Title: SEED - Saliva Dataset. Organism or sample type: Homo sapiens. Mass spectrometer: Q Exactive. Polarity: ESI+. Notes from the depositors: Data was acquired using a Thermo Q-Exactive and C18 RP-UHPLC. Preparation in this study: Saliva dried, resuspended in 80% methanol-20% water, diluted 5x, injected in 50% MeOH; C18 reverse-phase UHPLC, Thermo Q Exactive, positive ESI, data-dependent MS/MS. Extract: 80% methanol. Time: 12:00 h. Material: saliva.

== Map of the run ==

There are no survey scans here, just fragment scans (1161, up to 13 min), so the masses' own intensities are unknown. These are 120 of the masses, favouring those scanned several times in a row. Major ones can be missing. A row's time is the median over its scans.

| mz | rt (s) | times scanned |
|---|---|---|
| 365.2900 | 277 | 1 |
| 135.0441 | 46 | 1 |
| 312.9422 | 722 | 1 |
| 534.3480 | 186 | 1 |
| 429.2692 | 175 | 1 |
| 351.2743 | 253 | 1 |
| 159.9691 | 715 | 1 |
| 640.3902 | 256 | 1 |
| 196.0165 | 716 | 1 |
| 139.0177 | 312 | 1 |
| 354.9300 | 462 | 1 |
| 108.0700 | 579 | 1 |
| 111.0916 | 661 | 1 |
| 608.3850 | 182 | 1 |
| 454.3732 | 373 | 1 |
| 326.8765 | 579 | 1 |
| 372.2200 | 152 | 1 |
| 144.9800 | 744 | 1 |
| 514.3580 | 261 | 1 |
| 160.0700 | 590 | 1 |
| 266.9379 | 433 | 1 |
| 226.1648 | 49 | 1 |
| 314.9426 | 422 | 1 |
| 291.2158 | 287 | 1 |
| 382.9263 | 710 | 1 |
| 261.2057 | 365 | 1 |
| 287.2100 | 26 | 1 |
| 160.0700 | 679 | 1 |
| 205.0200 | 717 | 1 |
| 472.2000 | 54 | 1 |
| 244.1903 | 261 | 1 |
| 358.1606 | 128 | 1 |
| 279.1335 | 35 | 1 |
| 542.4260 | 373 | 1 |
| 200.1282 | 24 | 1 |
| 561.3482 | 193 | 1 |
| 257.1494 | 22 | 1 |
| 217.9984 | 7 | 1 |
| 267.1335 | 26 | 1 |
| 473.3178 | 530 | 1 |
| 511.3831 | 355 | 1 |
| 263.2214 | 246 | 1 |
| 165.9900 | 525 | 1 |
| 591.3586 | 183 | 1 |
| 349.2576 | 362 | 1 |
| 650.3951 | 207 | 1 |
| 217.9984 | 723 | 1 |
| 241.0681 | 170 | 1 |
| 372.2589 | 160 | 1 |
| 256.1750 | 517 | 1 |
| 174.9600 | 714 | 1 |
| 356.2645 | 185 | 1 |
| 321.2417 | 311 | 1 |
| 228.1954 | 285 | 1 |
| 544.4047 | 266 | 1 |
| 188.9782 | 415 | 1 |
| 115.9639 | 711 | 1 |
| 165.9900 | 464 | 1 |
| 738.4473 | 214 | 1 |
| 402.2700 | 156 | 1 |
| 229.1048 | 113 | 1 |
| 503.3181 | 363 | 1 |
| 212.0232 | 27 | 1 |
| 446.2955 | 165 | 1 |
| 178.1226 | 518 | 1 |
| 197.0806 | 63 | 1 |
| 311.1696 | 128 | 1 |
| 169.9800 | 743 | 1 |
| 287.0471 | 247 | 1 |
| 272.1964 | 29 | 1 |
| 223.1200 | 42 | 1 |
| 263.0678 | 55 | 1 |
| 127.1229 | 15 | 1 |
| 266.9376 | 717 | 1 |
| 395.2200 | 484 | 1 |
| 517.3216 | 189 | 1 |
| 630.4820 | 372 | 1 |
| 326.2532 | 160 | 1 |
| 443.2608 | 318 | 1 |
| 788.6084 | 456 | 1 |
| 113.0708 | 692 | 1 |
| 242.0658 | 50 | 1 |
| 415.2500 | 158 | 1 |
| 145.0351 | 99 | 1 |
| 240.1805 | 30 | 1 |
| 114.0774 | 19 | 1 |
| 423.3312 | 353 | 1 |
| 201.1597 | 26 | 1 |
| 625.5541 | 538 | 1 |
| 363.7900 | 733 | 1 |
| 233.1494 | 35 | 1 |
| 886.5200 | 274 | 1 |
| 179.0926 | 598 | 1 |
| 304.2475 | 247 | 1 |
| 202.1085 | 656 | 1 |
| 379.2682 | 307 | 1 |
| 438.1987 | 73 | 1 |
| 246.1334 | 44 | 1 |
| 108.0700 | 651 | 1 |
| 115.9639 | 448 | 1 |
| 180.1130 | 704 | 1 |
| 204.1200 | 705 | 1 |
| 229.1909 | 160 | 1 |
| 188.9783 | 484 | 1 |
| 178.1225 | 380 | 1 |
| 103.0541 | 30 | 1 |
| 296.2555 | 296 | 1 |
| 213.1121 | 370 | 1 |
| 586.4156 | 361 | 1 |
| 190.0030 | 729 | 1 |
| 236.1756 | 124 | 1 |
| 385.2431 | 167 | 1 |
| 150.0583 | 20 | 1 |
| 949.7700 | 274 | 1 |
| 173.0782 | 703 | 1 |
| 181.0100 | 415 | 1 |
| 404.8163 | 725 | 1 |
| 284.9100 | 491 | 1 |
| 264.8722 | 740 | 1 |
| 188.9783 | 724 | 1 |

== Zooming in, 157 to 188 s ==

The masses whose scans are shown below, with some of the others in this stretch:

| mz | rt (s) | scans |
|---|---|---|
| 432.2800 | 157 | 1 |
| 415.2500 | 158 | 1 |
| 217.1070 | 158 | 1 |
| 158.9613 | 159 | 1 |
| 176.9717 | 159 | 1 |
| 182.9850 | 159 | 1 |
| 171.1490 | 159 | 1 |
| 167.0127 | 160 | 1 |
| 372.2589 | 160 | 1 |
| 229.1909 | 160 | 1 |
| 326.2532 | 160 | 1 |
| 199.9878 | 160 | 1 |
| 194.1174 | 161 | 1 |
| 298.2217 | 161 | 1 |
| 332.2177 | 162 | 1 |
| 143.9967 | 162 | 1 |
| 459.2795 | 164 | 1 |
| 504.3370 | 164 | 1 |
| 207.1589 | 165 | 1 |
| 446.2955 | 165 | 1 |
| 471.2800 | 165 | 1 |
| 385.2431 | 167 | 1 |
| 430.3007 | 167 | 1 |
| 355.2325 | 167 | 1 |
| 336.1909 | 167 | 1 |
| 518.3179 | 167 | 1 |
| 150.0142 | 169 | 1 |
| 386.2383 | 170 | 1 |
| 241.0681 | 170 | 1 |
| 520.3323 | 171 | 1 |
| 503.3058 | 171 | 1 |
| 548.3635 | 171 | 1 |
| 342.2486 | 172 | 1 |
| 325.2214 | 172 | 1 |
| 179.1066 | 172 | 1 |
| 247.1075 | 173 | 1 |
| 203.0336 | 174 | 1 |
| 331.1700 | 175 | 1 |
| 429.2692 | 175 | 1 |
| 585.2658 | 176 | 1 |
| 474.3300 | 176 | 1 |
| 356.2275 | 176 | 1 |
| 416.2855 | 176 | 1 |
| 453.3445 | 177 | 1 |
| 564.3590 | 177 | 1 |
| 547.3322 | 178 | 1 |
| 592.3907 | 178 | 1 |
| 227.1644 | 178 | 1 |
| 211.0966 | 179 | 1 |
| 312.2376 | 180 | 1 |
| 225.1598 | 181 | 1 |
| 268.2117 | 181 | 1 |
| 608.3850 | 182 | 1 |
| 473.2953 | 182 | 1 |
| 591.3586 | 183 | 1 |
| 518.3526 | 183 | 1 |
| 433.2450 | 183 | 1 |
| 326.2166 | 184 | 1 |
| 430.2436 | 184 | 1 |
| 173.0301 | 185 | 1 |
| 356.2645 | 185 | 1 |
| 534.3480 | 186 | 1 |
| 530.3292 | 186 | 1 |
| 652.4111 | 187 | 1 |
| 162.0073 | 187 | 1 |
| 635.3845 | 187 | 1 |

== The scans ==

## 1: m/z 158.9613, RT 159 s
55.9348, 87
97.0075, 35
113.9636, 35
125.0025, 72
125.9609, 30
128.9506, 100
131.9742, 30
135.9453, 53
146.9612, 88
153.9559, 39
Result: Reads as inorganic or metal-containing ion. Confidence 0.80.

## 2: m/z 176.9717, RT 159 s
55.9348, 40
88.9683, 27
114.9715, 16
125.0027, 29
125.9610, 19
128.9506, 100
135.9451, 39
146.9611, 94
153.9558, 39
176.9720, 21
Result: Reads as inorganic or metal-containing ion. Confidence 0.80.

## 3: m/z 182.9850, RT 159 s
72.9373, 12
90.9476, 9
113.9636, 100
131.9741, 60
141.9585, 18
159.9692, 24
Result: Reads as inorganic or metal-containing ion. Confidence 0.80.

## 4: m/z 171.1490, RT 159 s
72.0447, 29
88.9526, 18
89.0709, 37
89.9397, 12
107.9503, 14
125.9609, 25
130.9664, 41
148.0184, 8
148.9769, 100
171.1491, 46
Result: Best ion formula, uncertain: C9H19N2O+. Much of the strong signal is not assigned to this ion.

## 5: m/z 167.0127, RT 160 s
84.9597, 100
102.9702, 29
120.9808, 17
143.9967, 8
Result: Reads as inorganic or metal-containing ion. Confidence 0.80.

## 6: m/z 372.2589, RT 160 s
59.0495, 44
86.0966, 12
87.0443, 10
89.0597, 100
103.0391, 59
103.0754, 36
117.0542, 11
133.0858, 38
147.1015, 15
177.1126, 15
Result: Likely formula C16H34O8 ([M+NH4]+, ion C16H38NO8+). Confidence 0.93. Likely class: Organooxygen compounds.
Peak formulas, by exact mass: m/z 59.0495 C3H7O+; m/z 87.0443 C4H7O2+; m/z 89.0597 C4H9O2+; m/z 103.0391 C4H7O3+; m/z 103.0754 C5H11O2+; m/z 117.0542 C5H9O3+; m/z 133.0858 C6H13O3+; m/z 147.1015 C7H15O3+; m/z 177.1126 C8H17O4+
Ranked candidates for C16H34O8 [M+NH4]+: COCCOCCOCCOCCOCCOCCOCCOC, p=0.08; CC(O)COC(C)COCCOCCOCCOCCOCCO (in silico), p=0.06; OCCCOCCOCCOCCOCCOCCOCCCO, p=0.04; none of these, p=0.82

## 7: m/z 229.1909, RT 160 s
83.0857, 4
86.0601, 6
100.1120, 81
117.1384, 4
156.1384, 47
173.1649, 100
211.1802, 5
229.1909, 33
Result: Likely N-[6-(propanoylamino)hexyl]propanamide, CCC(=O)NCCCCCCNC(=O)CC (C12H24N2O2, [M+H]+). Confidence 0.74. Likely class: Carboxylic acids and derivatives.
Peak formulas, by exact mass: m/z 86.0601 C4H8NO+; m/z 100.1120 C6H14N+; m/z 156.1384 C9H18NO+ (C3H7NO lost); m/z 173.1649 C9H21N2O+ (C3H4O lost); m/z 211.1802 C12H23N2O+ (H2O lost); m/z 229.1909 C12H25N2O2+ precursor
Ranked candidates for C12H24N2O2 [M+H]+: N-[6-(propanoylamino)hexyl]propanamide, CCC(=O)NCCCCCCNC(=O)CC, p=0.74; none of these, p=0.26

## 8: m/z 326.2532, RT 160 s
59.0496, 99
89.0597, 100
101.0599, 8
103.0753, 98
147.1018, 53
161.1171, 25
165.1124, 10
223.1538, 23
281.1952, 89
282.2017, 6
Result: Best ion formula, uncertain: C15H36NO6+. Confidence 0.62.
Peak formulas, by exact mass: m/z 59.0496 C3H7O+; m/z 89.0597 C4H9O2+; m/z 101.0599 C5H9O2+; m/z 103.0753 C5H11O2+; m/z 147.1018 C7H15O3+; m/z 161.1171 C8H17O3+; m/z 165.1124 C7H17O4+; m/z 223.1538 C10H23O5+; m/z 281.1952 C13H29O6+ (C2H7N lost)

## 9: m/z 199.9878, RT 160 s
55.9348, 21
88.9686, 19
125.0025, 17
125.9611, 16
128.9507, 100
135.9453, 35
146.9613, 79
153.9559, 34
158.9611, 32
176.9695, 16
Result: Reads as inorganic or metal-containing ion. Confidence 0.80.

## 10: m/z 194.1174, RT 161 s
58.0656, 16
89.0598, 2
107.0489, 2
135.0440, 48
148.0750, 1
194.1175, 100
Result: [M]+ of C11H16NO2; best candidate, uncertain: (4-carboxyphenyl)methyl-trimethylazanium, C[N+](C)(C)Cc1ccc(C(=O)O)cc1. Confidence 0.57.
Peak formulas, by exact mass: m/z 58.0656 C3H8N+; m/z 135.0440 C8H7O2+ (C3H9N lost); m/z 194.1175 C11H16NO2+ precursor
Ranked candidates for C11H16NO2 [M]+: (4-carboxyphenyl)methyl-trimethylazanium, C[N+](C)(C)Cc1ccc(C(=O)O)cc1, p=0.57; (3-carboxyphenyl)methyl-trimethylazanium, C[N+](C)(C)Cc1cccc(C(=O)O)c1, p=0.06; none of these, p=0.37

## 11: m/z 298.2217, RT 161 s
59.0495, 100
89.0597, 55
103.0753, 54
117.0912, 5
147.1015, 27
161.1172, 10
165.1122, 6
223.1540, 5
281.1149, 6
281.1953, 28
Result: Likely formula C13H28O6 ([M+NH4]+, ion C13H32NO6+). Confidence 1.00.
Peak formulas, by exact mass: m/z 59.0495 C3H7O+; m/z 89.0597 C4H9O2+; m/z 103.0753 C5H11O2+; m/z 117.0912 C6H13O2+; m/z 147.1015 C7H15O3+; m/z 161.1172 C8H17O3+; m/z 165.1122 C7H17O4+; m/z 223.1540 C10H23O5+ (C3H9NO lost); m/z 281.1953 C13H29O6+ (NH3 lost)
Ranked candidates for C13H28O6 [M+NH4]+: COCCOCCCOCCOCCOCCOC (in silico), p=0.09; OCCCOCCCOCCCOCCOCCO (in silico), p=0.03; none of these, p=0.88

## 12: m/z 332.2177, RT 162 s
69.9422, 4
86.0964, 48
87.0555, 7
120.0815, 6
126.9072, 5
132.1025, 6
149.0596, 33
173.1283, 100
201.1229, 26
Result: Likely formula C15H29N3O5 ([M+H]+, ion C15H30N3O5+). Confidence 0.96.
Peak formulas, by exact mass: m/z 86.0964 C5H12N+; m/z 87.0555 C3H7N2O+; m/z 120.0815 C8H10N+; m/z 132.1025 C6H14NO2+; m/z 149.0596 C9H9O2+; m/z 173.1283 C8H17N2O2+; m/z 201.1229 C9H17N2O3+
Ranked candidates for C15H29N3O5 [M+H]+: Ser-Ile-Ile, CCC(C)C(NC(=O)C(NC(=O)C(N)CO)C(C)CC)C(=O)O, p=0.16; Ser-Ile-Leu, CCC(C)C(NC(=O)C(N)CO)C(=O)NC(CC(C)C)C(=O)O, p=0.10; Ser-Leu-Leu, CC(C)CC(NC(=O)C(CC(C)C)NC(=O)C(N)CO)C(=O)O, p=0.04; Ser-Leu-Ile, CCC(C)C(NC(=O)C(CC(C)C)NC(=O)C(N)CO)C(=O)O, p=0.04; none of these, p=0.66

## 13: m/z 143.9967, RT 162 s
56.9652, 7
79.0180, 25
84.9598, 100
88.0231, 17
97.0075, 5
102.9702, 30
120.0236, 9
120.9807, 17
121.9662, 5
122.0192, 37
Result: Reads as inorganic or metal-containing ion. A better scan would help confirm this. Confidence 0.78.

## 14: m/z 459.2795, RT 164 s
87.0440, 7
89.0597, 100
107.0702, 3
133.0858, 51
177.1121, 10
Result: [M+H]+ of C20H42O11: decaethylene glycol, OCCOCCOCCOCCOCCOCCOCCOCCOCCOCCO. Confidence 0.92.
Peak formulas, by exact mass: m/z 87.0440 C4H7O2+; m/z 89.0597 C4H9O2+; m/z 133.0858 C6H13O3+; m/z 177.1121 C8H17O4+
Ranked candidates for C20H42O11 [M+H]+: decaethylene glycol, OCCOCCOCCOCCOCCOCCOCCOCCOCCOCCO, p=0.92; none of these, p=0.08

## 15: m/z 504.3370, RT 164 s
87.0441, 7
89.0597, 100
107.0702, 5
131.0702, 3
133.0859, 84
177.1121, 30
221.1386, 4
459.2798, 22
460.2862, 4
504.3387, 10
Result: [M+NH4]+ of C22H46O11; best candidate, uncertain: CCOCCOCCOCCOCCOCCOCCOCCOCCOCCOCCO. Confidence 0.64. Likely class: Organooxygen compounds.
Peak formulas, by exact mass: m/z 87.0441 C4H7O2+; m/z 89.0597 C4H9O2+; m/z 107.0702 C4H11O3+; m/z 133.0859 C6H13O3+; m/z 177.1121 C8H17O4+; m/z 221.1386 C10H21O5+; m/z 459.2798 C20H43O11+ (C2H7N lost); m/z 504.3387 C22H50NO11+ precursor
Ranked candidates for C22H46O11 [M+NH4]+: CCOCCOCCOCCOCCOCCOCCOCCOCCOCCOCCO, p=0.64; OCCOCCOCCOCCOCCCCOCCOCCOCCOCCOCCO, p=0.03; none of these, p=0.33

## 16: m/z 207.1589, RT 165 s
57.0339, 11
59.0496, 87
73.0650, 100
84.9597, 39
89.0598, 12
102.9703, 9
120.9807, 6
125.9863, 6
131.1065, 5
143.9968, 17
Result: Likely formula C10H22O4 ([M+H]+, ion C10H23O4+). Confidence 0.99.
Peak formulas, by exact mass: m/z 57.0339 C3H5O+; m/z 59.0496 C3H7O+; m/z 73.0650 C4H9O+; m/z 89.0598 C4H9O2+; m/z 131.1065 C7H15O2+ (C3H8O2 lost)
Ranked candidates for C10H22O4 [M+H]+: 3-[3-(3-methoxypropoxy)propoxy]propan-1-ol, COCCCOCCCOCCCO, p=0.18; COCC(C)OCC(C)OCC(C)O, p=0.12; none of these, p=0.70

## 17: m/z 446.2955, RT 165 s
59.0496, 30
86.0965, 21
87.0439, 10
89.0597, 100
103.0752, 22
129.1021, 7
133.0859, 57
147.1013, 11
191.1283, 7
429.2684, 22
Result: Composition C19H44NO10+; not identified further. Confidence 1.00. Likely class: Organooxygen compounds.
Peak formulas, by exact mass: m/z 59.0496 C3H7O+; m/z 87.0439 C4H7O2+; m/z 89.0597 C4H9O2+; m/z 103.0752 C5H11O2+; m/z 133.0859 C6H13O3+; m/z 147.1013 C7H15O3+; m/z 191.1283 C9H19O4+; m/z 429.2684 C19H41O10+ (NH3 lost)

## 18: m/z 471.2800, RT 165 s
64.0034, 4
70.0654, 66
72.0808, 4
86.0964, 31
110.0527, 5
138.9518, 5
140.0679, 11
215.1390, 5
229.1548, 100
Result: Composition C22H39N4O7+; not identified further. Confidence 0.97.
Peak formulas, by exact mass: m/z 70.0654 C4H8N+; m/z 72.0808 C4H10N+; m/z 86.0964 C5H12N+; m/z 215.1390 C10H19N2O3+; m/z 229.1548 C11H21N2O3+

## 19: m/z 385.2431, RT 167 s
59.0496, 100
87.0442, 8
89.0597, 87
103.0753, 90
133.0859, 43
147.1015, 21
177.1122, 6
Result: Likely COCCOCCOCCOCCOCCOCCOCCOCCO (C17H36O9, [M+H]+). Confidence 0.71.
Peak formulas, by exact mass: m/z 59.0496 C3H7O+; m/z 87.0442 C4H7O2+; m/z 89.0597 C4H9O2+; m/z 103.0753 C5H11O2+; m/z 133.0859 C6H13O3+; m/z 147.1015 C7H15O3+; m/z 177.1122 C8H17O4+
Ranked candidates for C17H36O9 [M+H]+: COCCOCCOCCOCCOCCOCCOCCOCCO, p=0.71; none of these, p=0.29

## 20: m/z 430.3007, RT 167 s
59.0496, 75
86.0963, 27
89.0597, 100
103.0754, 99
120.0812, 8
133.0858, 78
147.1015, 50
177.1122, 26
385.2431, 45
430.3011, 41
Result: Composition C19H44NO9+; not identified further. Confidence 0.99.
Peak formulas, by exact mass: m/z 59.0496 C3H7O+; m/z 89.0597 C4H9O2+; m/z 103.0754 C5H11O2+; m/z 133.0858 C6H13O3+; m/z 147.1015 C7H15O3+; m/z 177.1122 C8H17O4+; m/z 385.2431 C17H37O9+ (C2H7N lost); m/z 430.3011 C19H44NO9+ precursor

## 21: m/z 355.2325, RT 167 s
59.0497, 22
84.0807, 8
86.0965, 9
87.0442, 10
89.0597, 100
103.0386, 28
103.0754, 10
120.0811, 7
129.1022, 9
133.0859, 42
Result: Likely formula C16H34O8 ([M+H]+, ion C16H35O8+). Confidence 0.95.
Peak formulas, by exact mass: m/z 59.0497 C3H7O+; m/z 87.0442 C4H7O2+; m/z 89.0597 C4H9O2+; m/z 103.0386 C4H7O3+; m/z 103.0754 C5H11O2+; m/z 133.0859 C6H13O3+
Ranked candidates for C16H34O8 [M+H]+: COCCOCCOCCOCCOCCOCCOCCOC, p=0.23; COCCOCCOCCOCCOCCOCCOCCCO, p=0.05; none of these, p=0.72

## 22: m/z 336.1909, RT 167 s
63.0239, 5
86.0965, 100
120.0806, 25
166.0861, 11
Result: Likely formula C17H25N3O4 ([M+H]+, ion C17H26N3O4+). Confidence 0.99.
Peak formulas, by exact mass: m/z 63.0239 C5H3+; m/z 86.0965 C5H12N+; m/z 120.0806 C8H10N+; m/z 166.0861 C9H12NO2+
Ranked candidates for C17H25N3O4 [M+H]+: Leu-Gly-Phe, CC(C)CC(N)C(=O)NCC(=O)NC(Cc1ccccc1)C(=O)O, p=0.24; Gly-Leu-Phe, CC(C)CC(NC(=O)CN)C(=O)NC(Cc1ccccc1)C(=O)O, p=0.05; none of these, p=0.71

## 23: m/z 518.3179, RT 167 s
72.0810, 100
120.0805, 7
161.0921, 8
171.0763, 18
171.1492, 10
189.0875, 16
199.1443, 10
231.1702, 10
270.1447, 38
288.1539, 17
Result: Best ion formula, uncertain: C22H48NO12+. A better scan would help confirm this. Confidence 0.89.

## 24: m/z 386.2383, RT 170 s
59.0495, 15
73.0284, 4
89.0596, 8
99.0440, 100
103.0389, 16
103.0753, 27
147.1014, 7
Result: Likely formula C16H32O9 ([M+NH4]+, ion C16H36NO9+). Confidence 0.79.
Peak formulas, by exact mass: m/z 59.0495 C3H7O+; m/z 89.0596 C4H9O2+; m/z 99.0440 C5H7O2+; m/z 103.0389 C4H7O3+; m/z 103.0753 C5H11O2+; m/z 147.1014 C7H15O3+
Ranked candidates for C16H32O9 [M+NH4]+: COCCOCCOCCOCCOCCOCCOCCC(=O)O, p=0.46; COCCOCCOCCOCCOCCOCCOCCOC=O, p=0.10; CCCOCCOCCOCCOC1C(CO)OC(OC)C(O)C1O, p=0.03; none of these, p=0.41

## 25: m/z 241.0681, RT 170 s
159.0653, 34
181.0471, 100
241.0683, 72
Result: [M+Na]+ of C9H14O6: triacetin, CC(=O)OCC(COC(C)=O)OC(C)=O. Confidence 0.91.
Peak formulas, by exact mass: m/z 159.0653 C7H11O4+ (C2H3NaO2 lost); m/z 181.0471 C7H10NaO4+ (C2H4O2 lost); m/z 241.0683 C9H14NaO6+ precursor
Ranked candidates for C9H14O6 [M+Na]+: triacetin, CC(=O)OCC(COC(C)=O)OC(C)=O, p=0.91; none of these, p=0.09

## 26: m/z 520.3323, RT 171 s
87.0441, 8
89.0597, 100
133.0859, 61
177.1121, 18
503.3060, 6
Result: C22H46O12, seen as [M+NH4]+. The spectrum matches undecaethylene glycol, OCCOCCOCCOCCOCCOCCOCCOCCOCCOCCOCCO (MSI level 2).
Peak formulas, by exact mass: m/z 87.0441 C4H7O2+; m/z 89.0597 C4H9O2+; m/z 133.0859 C6H13O3+; m/z 177.1121 C8H17O4+; m/z 503.3060 C22H47O12+ (NH3 lost)

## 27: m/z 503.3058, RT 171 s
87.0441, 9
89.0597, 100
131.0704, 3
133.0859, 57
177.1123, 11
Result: Elutes with scan 26, and together they fit one molecule, C22H46O12, as [M+NH4]+ there and [M+H]+ here. undecaethylene glycol, C22H46O12, [M+H]+, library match (level 2). SMILES OCCOCCOCCOCCOCCOCCOCCOCCOCCOCCOCCO.
Peak formulas, by exact mass: m/z 87.0441 C4H7O2+; m/z 89.0597 C4H9O2+; m/z 131.0704 C6H11O3+; m/z 133.0859 C6H13O3+; m/z 177.1123 C8H17O4+

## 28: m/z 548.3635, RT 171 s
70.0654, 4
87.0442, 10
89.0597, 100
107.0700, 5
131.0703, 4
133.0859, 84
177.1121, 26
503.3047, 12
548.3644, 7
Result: Likely formula C24H50O12 ([M+NH4]+, ion C24H54NO12+). Confidence 0.95.
Peak formulas, by exact mass: m/z 87.0442 C4H7O2+; m/z 89.0597 C4H9O2+; m/z 107.0700 C4H11O3+; m/z 131.0703 C6H11O3+; m/z 133.0859 C6H13O3+; m/z 177.1121 C8H17O4+; m/z 503.3047 C22H47O12+ (C2H7N lost); m/z 548.3644 C24H54NO12+ precursor
Ranked candidates for C24H50O12 [M+NH4]+: CCOCCOCCOCCOCCOCCOCCOCCOCCOCCOCCOCCO (in silico), p=0.13; none of these, p=0.87

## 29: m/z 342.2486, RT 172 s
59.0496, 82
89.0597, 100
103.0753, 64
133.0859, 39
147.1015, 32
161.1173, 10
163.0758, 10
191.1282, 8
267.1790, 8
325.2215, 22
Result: Likely formula C15H32O7 ([M+NH4]+, ion C15H36NO7+). Confidence 0.99.
Peak formulas, by exact mass: m/z 59.0496 C3H7O+; m/z 89.0597 C4H9O2+; m/z 103.0753 C5H11O2+; m/z 133.0859 C6H13O3+; m/z 147.1015 C7H15O3+; m/z 161.1173 C8H17O3+; m/z 163.0758 C10H11O2+; m/z 267.1790 C12H27O6+ (C3H9NO lost); m/z 325.2215 C15H33O7+ (NH3 lost)
Ranked candidates for C15H32O7 [M+NH4]+: CCOCCOCCOCCOCCOCCOCCOC, p=0.11; COCCOCCCOCCOCCOCCOCCOC (in silico), p=0.08; OCCCOCCCOCCCOCCOCCOCCO (in silico), p=0.03; none of these, p=0.78

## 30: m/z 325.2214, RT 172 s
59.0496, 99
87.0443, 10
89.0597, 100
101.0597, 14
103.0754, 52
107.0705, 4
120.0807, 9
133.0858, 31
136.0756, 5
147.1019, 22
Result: Elutes with scan 29, and the two masses fit one molecule, C15H32O7, as [M+NH4]+ there and [M+H]+ here. That would make the ion C15H33O7+.
Peak formulas, by exact mass: m/z 59.0496 C3H7O+; m/z 87.0443 C4H7O2+; m/z 89.0597 C4H9O2+; m/z 101.0597 C5H9O2+; m/z 103.0754 C5H11O2+; m/z 133.0858 C6H13O3+; m/z 147.1019 C7H15O3+
Ranked candidates for C15H32O7 [M+H]+: OCCCOCCCOCCCOCCOCCOCCO (in silico), p=0.06; CCOCCOCCOCCOCCOCCOCCOC, p=0.05; COCCOCCCOCCOCCOCCOCCOC (in silico), p=0.03; none of these, p=0.86

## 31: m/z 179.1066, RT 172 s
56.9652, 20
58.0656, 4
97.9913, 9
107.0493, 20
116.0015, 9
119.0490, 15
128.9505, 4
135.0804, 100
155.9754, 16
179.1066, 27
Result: Likely formula C11H14O2 ([M+H]+, ion C11H15O2+). Confidence 0.90.
Peak formulas, by exact mass: m/z 107.0493 C7H7O+ (C4H8O lost); m/z 119.0490 C8H7O+ (C3H8O lost); m/z 135.0804 C9H11O+ (C2H4O lost); m/z 179.1066 C11H15O2+ precursor

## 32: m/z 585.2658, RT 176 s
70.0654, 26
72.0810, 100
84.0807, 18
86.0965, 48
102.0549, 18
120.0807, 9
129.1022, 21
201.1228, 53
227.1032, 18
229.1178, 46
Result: Low-mass fragments fit 129.1022 C6H13N2O+, 120.0807 C8H10N+, 102.0549 C4H8NO2+, 86.0965 C5H12N+, 84.0807 C5H10N+, 72.0810 C4H10N+, 70.0654 C4H8N+. Tentative formulas, best first: C27H41N2O12+, score 0.21. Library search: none.

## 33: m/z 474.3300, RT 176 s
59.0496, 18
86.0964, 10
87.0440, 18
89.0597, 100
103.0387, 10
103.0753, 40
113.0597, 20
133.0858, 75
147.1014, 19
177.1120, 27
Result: Likely formula C21H44O10 ([M+NH4]+, ion C21H48NO10+). Confidence 0.97.
Peak formulas, by exact mass: m/z 59.0496 C3H7O+; m/z 87.0440 C4H7O2+; m/z 89.0597 C4H9O2+; m/z 103.0387 C4H7O3+; m/z 103.0753 C5H11O2+; m/z 113.0597 C6H9O2+; m/z 133.0858 C6H13O3+; m/z 147.1014 C7H15O3+; m/z 177.1120 C8H17O4+
Ranked candidates for C21H44O10 [M+NH4]+: CCOCCOCCOCCOCCOCCOCCOCCOCCOCCOC, p=0.12; none of these, p=0.88

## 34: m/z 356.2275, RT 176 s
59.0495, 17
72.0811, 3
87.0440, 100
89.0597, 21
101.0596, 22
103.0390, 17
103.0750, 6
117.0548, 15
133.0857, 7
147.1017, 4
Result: Likely formula C15H30O8 ([M+NH4]+, ion C15H34NO8+). Confidence 0.96.
Peak formulas, by exact mass: m/z 59.0495 C3H7O+; m/z 87.0440 C4H7O2+; m/z 89.0597 C4H9O2+; m/z 101.0596 C5H9O2+; m/z 103.0390 C4H7O3+; m/z 103.0750 C5H11O2+; m/z 117.0548 C5H9O3+; m/z 133.0857 C6H13O3+

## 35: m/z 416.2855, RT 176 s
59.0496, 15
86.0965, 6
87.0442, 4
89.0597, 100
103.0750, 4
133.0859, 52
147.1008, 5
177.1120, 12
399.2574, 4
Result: Likely formula C18H38O9 ([M+NH4]+, ion C18H42NO9+). Confidence 0.98.
Peak formulas, by exact mass: m/z 59.0496 C3H7O+; m/z 87.0442 C4H7O2+; m/z 89.0597 C4H9O2+; m/z 103.0750 C5H11O2+; m/z 133.0859 C6H13O3+; m/z 147.1008 C7H15O3+; m/z 177.1120 C8H17O4+; m/z 399.2574 C18H39O9+ (NH3 lost)
Ranked candidates for C18H38O9 [M+NH4]+: CC(O)COC(C)COCCOCCOCCOCCOCCOCCO (in silico), p=0.13; COCCOCCOCCOCCOCCOCCOCCOCCCO, p=0.05; COCCOCCOCCOCCOCCOCCOCCOCCOC, p=0.05; CC(CO)OCC(C)OCCOCCOCCOCCOCCOCCO (in silico), p=0.03; none of these, p=0.74

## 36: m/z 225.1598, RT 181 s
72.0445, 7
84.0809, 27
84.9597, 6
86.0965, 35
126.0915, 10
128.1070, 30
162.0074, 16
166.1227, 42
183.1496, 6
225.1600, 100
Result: Composition C12H21N2O2+; not identified further. Confidence 1.00.
Peak formulas, by exact mass: m/z 72.0445 C3H6NO+; m/z 84.0809 C5H10N+; m/z 86.0965 C5H12N+; m/z 126.0915 C7H12NO+ (C5H9NO lost); m/z 128.1070 C7H14NO+ (C5H7NO lost); m/z 166.1227 C10H16NO+ (C2H5NO lost); m/z 183.1496 C10H19N2O+ (C2H2O lost); m/z 225.1600 C12H21N2O2+ precursor

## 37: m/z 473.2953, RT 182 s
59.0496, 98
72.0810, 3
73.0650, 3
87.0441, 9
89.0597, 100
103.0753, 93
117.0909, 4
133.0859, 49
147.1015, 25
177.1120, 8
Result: [M+H]+ of C21H44O11; best candidate, uncertain: COCCOCCOCCOCCOCCOCCOCCOCCOCCOCCO. Confidence 0.53.
Peak formulas, by exact mass: m/z 59.0496 C3H7O+; m/z 87.0441 C4H7O2+; m/z 89.0597 C4H9O2+; m/z 103.0753 C5H11O2+; m/z 133.0859 C6H13O3+; m/z 147.1015 C7H15O3+; m/z 177.1120 C8H17O4+
Ranked candidates for C21H44O11 [M+H]+: COCCOCCOCCOCCOCCOCCOCCOCCOCCOCCO, p=0.53; none of these, p=0.47

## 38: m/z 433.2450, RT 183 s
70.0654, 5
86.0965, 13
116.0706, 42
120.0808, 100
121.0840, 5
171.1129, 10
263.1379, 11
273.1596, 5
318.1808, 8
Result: Likely formula C22H32N4O5 ([M+H]+, ion C22H33N4O5+). Confidence 0.96.
Peak formulas, by exact mass: m/z 70.0654 C4H8N+; m/z 86.0965 C5H12N+; m/z 116.0706 C5H10NO2+; m/z 120.0808 C8H10N+; m/z 171.1129 C8H15N2O2+; m/z 263.1379 C14H19N2O3+; m/z 273.1596 C16H21N2O2+; m/z 318.1808 C17H24N3O3+
Ranked candidates for C22H32N4O5 [M+H]+: CC(N)C(=O)NC(C(=O)NC(Cc1ccccc1)C(=O)N1CCCC1C(=O)O)C(C)C (in silico), p=0.14; none of these, p=0.86

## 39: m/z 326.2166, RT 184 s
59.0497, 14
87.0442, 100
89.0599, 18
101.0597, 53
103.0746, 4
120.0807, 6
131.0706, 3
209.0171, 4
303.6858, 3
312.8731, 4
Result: Likely formula C14H28O7 ([M+NH4]+, ion C14H32NO7+). Confidence 0.93.
Peak formulas, by exact mass: m/z 59.0497 C3H7O+; m/z 87.0442 C4H7O2+; m/z 89.0599 C4H9O2+; m/z 101.0597 C5H9O2+
Ranked candidates for C14H28O7 [M+NH4]+: CCOCCOCCOCCOCCOCCOC(C)=O, p=0.10; none of these, p=0.90

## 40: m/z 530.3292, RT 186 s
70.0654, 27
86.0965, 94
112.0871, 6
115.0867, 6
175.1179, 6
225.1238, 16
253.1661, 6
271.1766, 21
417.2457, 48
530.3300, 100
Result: Likely formula C23H43N7O7 ([M+H]+, ion C23H44N7O7+). Confidence 0.94.
Peak formulas, by exact mass: m/z 70.0654 C4H8N+; m/z 86.0965 C5H12N+; m/z 112.0871 C5H10N3+; m/z 115.0867 C5H11N2O+; m/z 225.1238 C11H17N2O3+; m/z 253.1661 C12H21N4O2+; m/z 271.1766 C12H23N4O3+; m/z 417.2457 C17H33N6O6+; m/z 530.3300 C23H44N7O7+ precursor

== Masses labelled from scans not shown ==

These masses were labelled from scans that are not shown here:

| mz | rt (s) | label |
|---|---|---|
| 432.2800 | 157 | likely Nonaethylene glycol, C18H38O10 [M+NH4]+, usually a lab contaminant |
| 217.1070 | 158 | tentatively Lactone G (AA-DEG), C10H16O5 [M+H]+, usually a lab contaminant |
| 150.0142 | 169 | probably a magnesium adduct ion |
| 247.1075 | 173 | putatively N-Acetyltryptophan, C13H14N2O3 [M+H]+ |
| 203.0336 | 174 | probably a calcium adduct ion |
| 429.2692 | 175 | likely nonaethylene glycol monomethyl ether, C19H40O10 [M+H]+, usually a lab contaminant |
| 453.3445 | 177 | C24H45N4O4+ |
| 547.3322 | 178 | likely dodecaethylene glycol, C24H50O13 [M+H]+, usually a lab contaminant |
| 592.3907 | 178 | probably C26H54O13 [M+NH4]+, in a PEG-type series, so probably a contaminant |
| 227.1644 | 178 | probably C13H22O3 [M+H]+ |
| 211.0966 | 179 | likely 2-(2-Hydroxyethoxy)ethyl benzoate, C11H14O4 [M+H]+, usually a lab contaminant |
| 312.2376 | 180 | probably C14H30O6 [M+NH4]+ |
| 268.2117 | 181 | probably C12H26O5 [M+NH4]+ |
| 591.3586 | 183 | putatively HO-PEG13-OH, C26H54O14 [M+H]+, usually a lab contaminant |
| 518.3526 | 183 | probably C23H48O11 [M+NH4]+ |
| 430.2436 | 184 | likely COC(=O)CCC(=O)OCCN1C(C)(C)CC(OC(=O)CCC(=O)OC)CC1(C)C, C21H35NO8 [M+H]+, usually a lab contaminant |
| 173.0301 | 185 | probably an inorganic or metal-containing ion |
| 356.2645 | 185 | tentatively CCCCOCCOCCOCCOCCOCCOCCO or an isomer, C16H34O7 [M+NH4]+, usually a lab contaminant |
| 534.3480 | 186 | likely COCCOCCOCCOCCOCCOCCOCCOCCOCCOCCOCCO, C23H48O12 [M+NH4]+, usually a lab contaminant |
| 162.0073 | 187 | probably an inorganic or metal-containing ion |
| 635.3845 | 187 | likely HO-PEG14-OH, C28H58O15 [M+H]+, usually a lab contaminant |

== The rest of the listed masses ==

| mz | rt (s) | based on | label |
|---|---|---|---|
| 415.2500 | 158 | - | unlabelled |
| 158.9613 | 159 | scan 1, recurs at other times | probably an inorganic or metal-containing ion (perhaps background, or a peak's tail) |
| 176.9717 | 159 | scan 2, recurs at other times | probably an inorganic or metal-containing ion (perhaps background, or a peak's tail) |
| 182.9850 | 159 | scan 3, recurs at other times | probably an inorganic or metal-containing ion (perhaps background, or a peak's tail) |
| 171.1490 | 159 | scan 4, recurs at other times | tentatively C9H19N2O+ (the spectrum may be mixed) (perhaps background, or a peak's tail) |
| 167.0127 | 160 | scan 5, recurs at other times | probably an inorganic or metal-containing ion (perhaps background, or a peak's tail) |
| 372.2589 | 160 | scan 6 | probably C16H34O8 [M+NH4]+, in a PEG-type series, so probably a contaminant |
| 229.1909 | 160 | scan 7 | likely N-[6-(propanoylamino)hexyl]propanamide, C12H24N2O2 [M+H]+ |
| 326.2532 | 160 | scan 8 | tentatively C15H36NO6+ |
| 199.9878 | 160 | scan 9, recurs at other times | probably an inorganic or metal-containing ion (perhaps background, or a peak's tail) |
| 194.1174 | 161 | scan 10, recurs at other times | tentatively (4-carboxyphenyl)methyl-trimethylazanium, C11H16NO2 [M]+, usually a lab contaminant (perhaps background, or a peak's tail) |
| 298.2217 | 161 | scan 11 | probably C13H28O6 [M+NH4]+, in a PEG-type series, so probably a contaminant |
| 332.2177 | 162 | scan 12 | probably C15H29N3O5 [M+H]+ |
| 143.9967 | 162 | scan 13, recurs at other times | probably an inorganic or metal-containing ion (perhaps background, or a peak's tail) |
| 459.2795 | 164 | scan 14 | decaethylene glycol, C20H42O11 [M+H]+, usually a lab contaminant |
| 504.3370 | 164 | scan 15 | tentatively CCOCCOCCOCCOCCOCCOCCOCCOCCOCCOCCO, C22H46O11 [M+NH4]+, usually a lab contaminant |
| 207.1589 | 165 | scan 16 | probably C10H22O4 [M+H]+ |
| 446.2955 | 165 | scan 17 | C19H44NO10+ |
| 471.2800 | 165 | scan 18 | C22H39N4O7+ |
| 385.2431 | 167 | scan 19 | likely COCCOCCOCCOCCOCCOCCOCCOCCO, C17H36O9 [M+H]+, usually a lab contaminant |
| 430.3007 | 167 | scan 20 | C19H44NO9+, in a PEG-type series, so probably a contaminant |
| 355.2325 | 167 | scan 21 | probably C16H34O8 [M+H]+ |
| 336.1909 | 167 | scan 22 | probably C17H25N3O4 [M+H]+ |
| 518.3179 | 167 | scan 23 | tentatively C22H48NO12+ |
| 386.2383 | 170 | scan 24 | probably C16H32O9 [M+NH4]+ |
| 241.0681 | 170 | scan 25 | triacetin, C9H14O6 [M+Na]+ |
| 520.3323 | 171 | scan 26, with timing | probably [M+NH4]+ of the molecule that gives 503.3058 (putatively undecaethylene glycol), usually a lab contaminant |
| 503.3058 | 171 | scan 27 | putatively undecaethylene glycol, C22H46O12 [M+H]+, usually a lab contaminant |
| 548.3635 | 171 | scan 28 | probably C24H50O12 [M+NH4]+, in a PEG-type series, so probably a contaminant |
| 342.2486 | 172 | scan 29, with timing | probably [M+NH4]+ of the molecule that gives 325.2214 (C15H32O7) |
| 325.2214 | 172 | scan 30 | probably C15H32O7 [M+H]+ |
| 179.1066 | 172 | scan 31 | probably C11H14O2 [M+H]+ |
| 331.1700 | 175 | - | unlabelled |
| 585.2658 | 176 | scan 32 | unlabelled |
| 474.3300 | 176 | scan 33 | probably C21H44O10 [M+NH4]+ |
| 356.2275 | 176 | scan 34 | probably C15H30O8 [M+NH4]+ |
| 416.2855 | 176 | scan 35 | probably C18H38O9 [M+NH4]+, in a PEG-type series, so probably a contaminant |
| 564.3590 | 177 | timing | probably [M+NH4]+ of the molecule that gives 547.3322 (likely dodecaethylene glycol), usually a lab contaminant |
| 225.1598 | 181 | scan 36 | C12H21N2O2+ |
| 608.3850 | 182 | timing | probably [M+NH4]+ of the molecule that gives 591.3586 (putatively HO-PEG13-OH), usually a lab contaminant |
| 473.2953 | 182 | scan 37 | tentatively COCCOCCOCCOCCOCCOCCOCCOCCOCCOCCO, C21H44O11 [M+H]+, usually a lab contaminant |
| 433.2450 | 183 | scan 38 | probably C22H32N4O5 [M+H]+ |
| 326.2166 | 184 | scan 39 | probably C14H28O7 [M+NH4]+ |
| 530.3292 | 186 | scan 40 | probably C23H43N7O7 [M+H]+ |
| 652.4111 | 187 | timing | probably [M+NH4]+ of the molecule that gives 635.3845 (likely HO-PEG14-OH), usually a lab contaminant |

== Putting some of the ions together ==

- At 171 s, 2 masses probably come from one molecule, putatively undecaethylene glycol (C22H46O12), usually a lab contaminant: 503.3058 [M+H]+ and 520.3323 [M+NH4]+.
- At 172 s, 2 masses probably come from one molecule, C15H32O7: 325.2214 [M+H]+ and 342.2486 [M+NH4]+.
- At 178 s, 2 masses probably come from one molecule, likely dodecaethylene glycol (C24H50O13), usually a lab contaminant: 547.3322 [M+H]+ and 564.3590 [M+NH4]+.
- At 183 s, 2 masses probably come from one molecule, putatively HO-PEG13-OH (C26H54O14), usually a lab contaminant: 591.3586 [M+H]+ and 608.3850 [M+NH4]+.
- At 187 s, 2 masses probably come from one molecule, likely HO-PEG14-OH (C28H58O15), usually a lab contaminant: 635.3845 [M+H]+ and 652.4111 [M+NH4]+.